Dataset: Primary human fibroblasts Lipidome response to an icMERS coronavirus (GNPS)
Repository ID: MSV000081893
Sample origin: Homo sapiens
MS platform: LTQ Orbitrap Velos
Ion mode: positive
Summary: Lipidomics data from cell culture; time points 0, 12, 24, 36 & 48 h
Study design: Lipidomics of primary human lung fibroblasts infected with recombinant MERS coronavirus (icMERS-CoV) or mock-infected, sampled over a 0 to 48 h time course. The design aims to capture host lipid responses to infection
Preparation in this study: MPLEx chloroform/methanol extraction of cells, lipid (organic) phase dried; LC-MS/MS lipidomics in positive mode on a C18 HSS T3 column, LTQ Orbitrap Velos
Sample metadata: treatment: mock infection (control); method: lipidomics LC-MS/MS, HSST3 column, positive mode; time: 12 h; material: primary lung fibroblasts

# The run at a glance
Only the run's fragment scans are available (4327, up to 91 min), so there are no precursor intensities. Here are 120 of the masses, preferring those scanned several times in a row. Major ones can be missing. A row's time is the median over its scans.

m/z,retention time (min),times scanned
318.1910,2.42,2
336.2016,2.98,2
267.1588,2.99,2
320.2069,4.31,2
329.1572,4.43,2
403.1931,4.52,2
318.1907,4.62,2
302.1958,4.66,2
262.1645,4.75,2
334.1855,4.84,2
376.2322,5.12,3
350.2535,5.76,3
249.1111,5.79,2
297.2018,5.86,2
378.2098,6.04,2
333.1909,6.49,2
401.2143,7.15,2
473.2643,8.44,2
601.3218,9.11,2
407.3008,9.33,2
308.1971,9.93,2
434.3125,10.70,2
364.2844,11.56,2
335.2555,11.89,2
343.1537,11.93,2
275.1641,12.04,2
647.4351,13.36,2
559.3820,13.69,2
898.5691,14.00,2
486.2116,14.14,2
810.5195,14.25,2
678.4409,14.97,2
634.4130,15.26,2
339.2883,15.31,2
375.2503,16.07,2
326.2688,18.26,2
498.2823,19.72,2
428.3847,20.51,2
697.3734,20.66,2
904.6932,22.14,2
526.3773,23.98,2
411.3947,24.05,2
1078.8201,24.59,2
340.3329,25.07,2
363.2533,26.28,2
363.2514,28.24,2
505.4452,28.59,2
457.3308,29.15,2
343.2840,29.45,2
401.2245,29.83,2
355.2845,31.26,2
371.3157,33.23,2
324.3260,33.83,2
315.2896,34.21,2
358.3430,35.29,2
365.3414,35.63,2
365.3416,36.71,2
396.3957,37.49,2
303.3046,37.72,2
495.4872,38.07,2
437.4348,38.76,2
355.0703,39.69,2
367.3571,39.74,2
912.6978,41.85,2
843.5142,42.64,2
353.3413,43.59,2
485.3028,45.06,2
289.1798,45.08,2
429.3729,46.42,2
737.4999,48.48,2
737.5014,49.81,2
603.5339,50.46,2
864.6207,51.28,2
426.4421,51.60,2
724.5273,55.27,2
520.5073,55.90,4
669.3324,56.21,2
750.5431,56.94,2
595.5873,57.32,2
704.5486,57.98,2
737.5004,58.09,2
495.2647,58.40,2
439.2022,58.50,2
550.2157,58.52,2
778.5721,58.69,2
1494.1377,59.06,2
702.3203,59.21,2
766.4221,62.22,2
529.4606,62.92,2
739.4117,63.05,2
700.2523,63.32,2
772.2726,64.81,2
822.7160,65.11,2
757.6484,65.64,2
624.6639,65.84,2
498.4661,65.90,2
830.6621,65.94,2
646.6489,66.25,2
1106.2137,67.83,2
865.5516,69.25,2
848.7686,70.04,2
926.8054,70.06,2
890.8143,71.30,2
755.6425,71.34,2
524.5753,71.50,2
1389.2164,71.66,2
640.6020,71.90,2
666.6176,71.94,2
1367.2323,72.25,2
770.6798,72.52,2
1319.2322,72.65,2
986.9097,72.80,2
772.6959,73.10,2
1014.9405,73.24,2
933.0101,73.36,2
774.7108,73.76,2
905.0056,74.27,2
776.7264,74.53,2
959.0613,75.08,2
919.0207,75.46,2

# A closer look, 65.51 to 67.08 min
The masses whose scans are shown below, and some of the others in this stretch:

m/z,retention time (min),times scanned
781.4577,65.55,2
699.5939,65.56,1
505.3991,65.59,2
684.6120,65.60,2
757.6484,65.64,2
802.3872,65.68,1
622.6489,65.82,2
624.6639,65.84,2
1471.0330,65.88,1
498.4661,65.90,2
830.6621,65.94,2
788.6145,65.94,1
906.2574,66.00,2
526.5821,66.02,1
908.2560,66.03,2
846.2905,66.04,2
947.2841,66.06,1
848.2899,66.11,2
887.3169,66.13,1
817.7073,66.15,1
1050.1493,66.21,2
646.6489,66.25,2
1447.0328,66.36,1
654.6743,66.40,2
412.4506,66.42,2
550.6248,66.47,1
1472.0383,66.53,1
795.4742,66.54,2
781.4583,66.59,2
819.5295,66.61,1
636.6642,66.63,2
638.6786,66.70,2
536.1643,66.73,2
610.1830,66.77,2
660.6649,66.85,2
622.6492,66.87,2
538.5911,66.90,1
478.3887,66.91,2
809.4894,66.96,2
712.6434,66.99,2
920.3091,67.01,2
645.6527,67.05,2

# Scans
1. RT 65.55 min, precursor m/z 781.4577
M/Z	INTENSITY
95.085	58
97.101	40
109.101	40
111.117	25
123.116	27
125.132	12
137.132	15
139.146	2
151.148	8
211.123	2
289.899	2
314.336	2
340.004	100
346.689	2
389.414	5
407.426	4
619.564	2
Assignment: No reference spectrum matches. Formula: undetermined. Small ions: 151.148 C11H19+, 137.132 C10H17+, 125.132 C9H17+, 123.116 C9H15+, 111.117 C8H15+, 109.101 C8H13+, 97.101 C7H13+, 95.085 C7H11+.

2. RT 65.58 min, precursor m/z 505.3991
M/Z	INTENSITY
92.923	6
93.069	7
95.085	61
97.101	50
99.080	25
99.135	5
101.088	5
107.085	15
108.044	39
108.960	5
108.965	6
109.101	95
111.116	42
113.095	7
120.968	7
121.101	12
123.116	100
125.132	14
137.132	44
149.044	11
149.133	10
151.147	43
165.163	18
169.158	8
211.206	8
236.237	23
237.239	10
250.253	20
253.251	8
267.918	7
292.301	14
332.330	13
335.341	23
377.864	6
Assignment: Best ion formula, uncertain: C30H53N2O4+. This scan alone may not settle the call. Confidence 0.71.
Fragment ions: 93.069: C7H9+ | 95.085: C7H11+ | 97.101: C7H13+ | 99.080: C6H11O+ | 107.085: C8H11+ | 108.044: C6H6NO+ | 109.101: C8H13+ | 111.116: C8H15+ | 113.095: C7H13O+ | 121.101: C9H13+ | 123.116: C9H15+ | 125.132: C9H17+ | 137.132: C10H17+ | 149.133: C11H17+ | 151.147: C11H19+ | 165.163: C12H21+ | 169.158: C11H21O+ | 211.206: C14H27O+ | 236.237: C16H30N+ | 250.253: C17H32N+ | 253.251: C17H33O+ | 292.301: C20H38N+ | 332.330: C23H42N+ | 335.341: C22H43N2+

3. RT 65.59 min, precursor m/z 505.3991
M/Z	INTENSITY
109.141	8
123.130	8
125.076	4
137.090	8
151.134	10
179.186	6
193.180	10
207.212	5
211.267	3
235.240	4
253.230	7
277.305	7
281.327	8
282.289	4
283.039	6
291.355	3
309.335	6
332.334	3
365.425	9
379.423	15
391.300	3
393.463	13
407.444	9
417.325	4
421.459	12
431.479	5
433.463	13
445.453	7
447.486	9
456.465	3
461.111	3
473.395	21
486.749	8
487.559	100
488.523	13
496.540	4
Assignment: Best ion formula, uncertain: C30H53N2O4+. This scan alone may not settle the call.

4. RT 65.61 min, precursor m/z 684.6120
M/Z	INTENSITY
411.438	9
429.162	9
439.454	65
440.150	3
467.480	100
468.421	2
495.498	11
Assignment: Best ion formula, uncertain: C41H82NO6+. Confidence 0.70.
Fragment ions: 467.480: C31H63O2+

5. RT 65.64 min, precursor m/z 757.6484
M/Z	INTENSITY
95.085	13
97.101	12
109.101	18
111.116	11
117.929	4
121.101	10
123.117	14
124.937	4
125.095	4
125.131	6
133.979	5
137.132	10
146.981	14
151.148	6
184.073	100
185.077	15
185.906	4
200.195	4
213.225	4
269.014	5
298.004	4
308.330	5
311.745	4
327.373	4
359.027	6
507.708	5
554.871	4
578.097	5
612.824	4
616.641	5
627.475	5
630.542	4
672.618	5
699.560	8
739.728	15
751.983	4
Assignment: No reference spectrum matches. Formula: undetermined. Small ions: 151.148 C11H19+, 137.132 C10H17+, 125.131 C9H17+, 123.117 C9H15+, 121.101 C9H13+, 111.116 C8H15+, 109.101 C8H13+, 97.101 C7H13+, 95.085 C7H11+.

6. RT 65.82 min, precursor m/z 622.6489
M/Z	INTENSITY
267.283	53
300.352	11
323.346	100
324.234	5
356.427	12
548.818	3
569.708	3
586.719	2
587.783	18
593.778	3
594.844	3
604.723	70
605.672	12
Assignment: Best ion formula, uncertain: C41H84NO2+. This scan alone may not settle the call.

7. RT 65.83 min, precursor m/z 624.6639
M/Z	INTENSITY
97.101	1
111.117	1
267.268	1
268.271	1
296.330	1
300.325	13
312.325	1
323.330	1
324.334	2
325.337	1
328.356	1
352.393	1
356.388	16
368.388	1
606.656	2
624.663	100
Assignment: Level 4: C41H85NO2 | [M+H]+.
Fragment ions: 97.101: C7H13+ | 111.117: C8H15+ | 267.268: C18H35O+ | 296.330: C20H42N+ | 300.325: C19H42NO+ | 312.325: C20H42NO+ | 323.330: C22H43O+ | 328.356: C21H46NO+ | 352.393: C24H50N+ | 356.388: C23H50NO+ | 368.388: C24H50NO+ | 606.656: C41H84NO+ (H2O lost) | 624.663: C41H86NO2+ precursor

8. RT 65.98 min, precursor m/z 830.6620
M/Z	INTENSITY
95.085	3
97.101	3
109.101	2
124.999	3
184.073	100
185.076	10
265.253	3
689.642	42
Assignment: Ion formula C47H93NO8P+; adduct and structure open. Confidence 0.97. Class: Glycerophospholipids.
Fragment ions: 184.073: C5H15NO4P+ | 689.642: C45H85O4+

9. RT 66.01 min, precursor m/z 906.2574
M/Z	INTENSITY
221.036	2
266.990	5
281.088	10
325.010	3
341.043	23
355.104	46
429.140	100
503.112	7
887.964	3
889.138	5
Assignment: Reads as siloxane background ion. This scan alone may not settle the call. Confidence 0.93.

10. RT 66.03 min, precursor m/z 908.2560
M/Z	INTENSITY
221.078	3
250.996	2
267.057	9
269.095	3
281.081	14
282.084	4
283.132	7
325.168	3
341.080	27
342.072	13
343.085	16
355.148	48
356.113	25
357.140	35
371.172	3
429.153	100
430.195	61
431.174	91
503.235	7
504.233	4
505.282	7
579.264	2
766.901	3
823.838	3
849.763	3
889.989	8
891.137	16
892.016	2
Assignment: Reads as siloxane background ion. This scan alone may not settle the call. Confidence 0.93.

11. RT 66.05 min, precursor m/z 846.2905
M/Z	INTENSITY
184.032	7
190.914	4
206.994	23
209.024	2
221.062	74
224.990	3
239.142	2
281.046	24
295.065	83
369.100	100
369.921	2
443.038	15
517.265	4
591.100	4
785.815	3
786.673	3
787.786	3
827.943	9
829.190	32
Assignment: Reads as siloxane background ion. This scan alone may not settle the call. Confidence 0.93.

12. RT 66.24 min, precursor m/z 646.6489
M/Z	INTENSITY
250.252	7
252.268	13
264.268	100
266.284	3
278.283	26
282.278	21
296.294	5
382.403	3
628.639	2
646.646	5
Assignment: ceramide; Cer 18:1;O2/25:0; C43H85NO3; [M+H-H2O]+. Double-bond positions are not determined.
Fragment ions: 250.252: C17H32N+ | 252.268: C17H34N+ | 264.268: C18H34N+ | 278.283: C19H36N+ | 282.278: C18H36NO+ | 296.294: C19H38NO+ | 646.646: C43H84NO2+ precursor

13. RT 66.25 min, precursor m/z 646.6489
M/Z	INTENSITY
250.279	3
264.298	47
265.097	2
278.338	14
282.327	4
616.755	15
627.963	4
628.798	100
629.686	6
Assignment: Ion formula C43H84NO2+; adduct and structure open. This scan alone may not settle the call. Much of the strong signal is not assigned to this ion.

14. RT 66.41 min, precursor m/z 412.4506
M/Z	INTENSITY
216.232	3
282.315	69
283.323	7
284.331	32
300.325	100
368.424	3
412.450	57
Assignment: Likely formula C27H58NO ([M]+, ion C27H58NO+). Confidence 0.92.
Fragment ions: 282.315: C19H40N+ | 284.331: C19H42N+ | 300.325: C19H42NO+ | 412.450: C27H58NO+ precursor

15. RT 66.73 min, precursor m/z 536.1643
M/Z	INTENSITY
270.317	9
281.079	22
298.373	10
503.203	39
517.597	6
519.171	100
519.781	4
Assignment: Reads as siloxane background ion. This scan alone may not settle the call. Confidence 0.93.

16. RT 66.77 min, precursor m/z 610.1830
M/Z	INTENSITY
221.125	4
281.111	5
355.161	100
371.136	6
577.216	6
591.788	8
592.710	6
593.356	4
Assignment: Reads as siloxane background ion. This scan alone may not settle the call. Confidence 0.93.

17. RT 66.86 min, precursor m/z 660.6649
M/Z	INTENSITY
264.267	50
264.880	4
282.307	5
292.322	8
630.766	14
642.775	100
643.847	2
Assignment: Fragments are those of a ceramide. Mass fits Cer 18:1;O2/26:0, C44H87NO3, as [M+H-H2O]+. Double-bond positions are not determined.
Fragment ions: 264.267: C18H34N+

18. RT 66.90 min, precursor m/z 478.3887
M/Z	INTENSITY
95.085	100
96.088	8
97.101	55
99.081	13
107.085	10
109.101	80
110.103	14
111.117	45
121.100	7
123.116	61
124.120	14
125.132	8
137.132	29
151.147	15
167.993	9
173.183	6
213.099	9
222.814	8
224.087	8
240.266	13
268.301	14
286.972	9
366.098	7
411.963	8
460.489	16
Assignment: Ion formula C29H52NO4+; adduct and structure open. Confidence 1.00.
Fragment ions: 95.085: C7H11+ | 97.101: C7H13+ | 99.081: C6H11O+ | 107.085: C8H11+ | 109.101: C8H13+ | 111.117: C8H15+ | 121.100: C9H13+ | 123.116: C9H15+ | 125.132: C9H17+ | 137.132: C10H17+ | 151.147: C11H19+ | 268.301: C18H38N+

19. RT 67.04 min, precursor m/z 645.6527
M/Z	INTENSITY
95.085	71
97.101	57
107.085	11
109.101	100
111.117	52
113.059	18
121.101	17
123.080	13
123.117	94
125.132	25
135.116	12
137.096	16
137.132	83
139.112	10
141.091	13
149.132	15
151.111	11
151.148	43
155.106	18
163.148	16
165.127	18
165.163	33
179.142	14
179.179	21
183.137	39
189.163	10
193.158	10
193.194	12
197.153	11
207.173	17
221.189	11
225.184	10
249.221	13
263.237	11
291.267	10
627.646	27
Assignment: Best ion formula, uncertain: C44H85O2+. Confidence 0.64.
Fragment ions: 95.085: C7H11+ | 97.101: C7H13+ | 107.085: C8H11+ | 109.101: C8H13+ | 111.117: C8H15+ | 113.059: C6H9O2+ | 121.101: C9H13+ | 123.080: C8H11O+ | 123.117: C9H15+ | 125.132: C9H17+ | 135.116: C10H15+ | 137.096: C9H13O+ | 137.132: C10H17+ | 139.112: C9H15O+ | 141.091: C8H13O2+ | 149.132: C11H17+ | 151.111: C10H15O+ | 151.148: C11H19+ | 155.106: C9H15O2+ | 163.148: C12H19+ | 165.127: C11H17O+ | 165.163: C12H21+ | 179.142: C12H19O+ | 179.179: C13H23+ | 183.137: C11H19O2+ | 189.163: C14H21+ | 193.158: C13H21O+ | 193.194: C14H25+ | 197.153: C12H21O2+ | 207.173: C14H23O+ | 221.189: C15H25O+ | 225.184: C14H25O2+ | 249.221: C17H29O+ | 263.237: C18H31O+ | 291.267: C20H35O+ | 627.646: C44H83O+ (H2O lost)

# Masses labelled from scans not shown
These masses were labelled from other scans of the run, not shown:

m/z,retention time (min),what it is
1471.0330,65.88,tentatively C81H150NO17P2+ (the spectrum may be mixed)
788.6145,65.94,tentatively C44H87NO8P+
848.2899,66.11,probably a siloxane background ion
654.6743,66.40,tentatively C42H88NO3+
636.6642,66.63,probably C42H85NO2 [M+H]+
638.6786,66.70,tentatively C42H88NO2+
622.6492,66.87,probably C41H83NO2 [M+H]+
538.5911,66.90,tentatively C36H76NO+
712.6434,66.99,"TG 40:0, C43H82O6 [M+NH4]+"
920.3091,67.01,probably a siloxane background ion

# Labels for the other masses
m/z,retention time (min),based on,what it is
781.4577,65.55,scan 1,unknown
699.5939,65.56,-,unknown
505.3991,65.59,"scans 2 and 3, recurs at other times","tentatively C30H53N2O4+ (perhaps background, or a peak's tail)"
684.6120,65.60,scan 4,tentatively C41H82NO6+
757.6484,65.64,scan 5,unknown
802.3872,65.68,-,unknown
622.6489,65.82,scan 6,tentatively C41H84NO2+
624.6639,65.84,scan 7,probably C41H85NO2 [M+H]+
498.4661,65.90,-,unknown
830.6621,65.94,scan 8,C47H93NO8P+
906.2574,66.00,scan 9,probably a siloxane background ion
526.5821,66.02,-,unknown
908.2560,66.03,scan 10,probably a siloxane background ion
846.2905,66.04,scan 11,probably a siloxane background ion
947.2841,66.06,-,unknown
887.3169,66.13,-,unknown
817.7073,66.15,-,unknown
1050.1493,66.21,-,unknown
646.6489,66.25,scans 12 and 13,"Cer 18:1;O2/25:0, C43H85NO3 [M+H-H2O]+"
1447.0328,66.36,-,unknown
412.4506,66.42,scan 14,probably C27H58NO [M]+
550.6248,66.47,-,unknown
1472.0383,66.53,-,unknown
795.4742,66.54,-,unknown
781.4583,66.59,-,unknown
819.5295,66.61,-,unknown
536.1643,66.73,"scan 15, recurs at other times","probably a siloxane background ion (perhaps background, or a peak's tail)"
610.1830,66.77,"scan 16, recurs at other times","probably a siloxane background ion (perhaps background, or a peak's tail)"
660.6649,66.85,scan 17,"Cer 18:1;O2/26:0, C44H87NO3 [M+H-H2O]+"
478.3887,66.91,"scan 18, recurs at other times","C29H52NO4+ (perhaps background, or a peak's tail)"
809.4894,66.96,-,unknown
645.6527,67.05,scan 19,tentatively C44H85O2+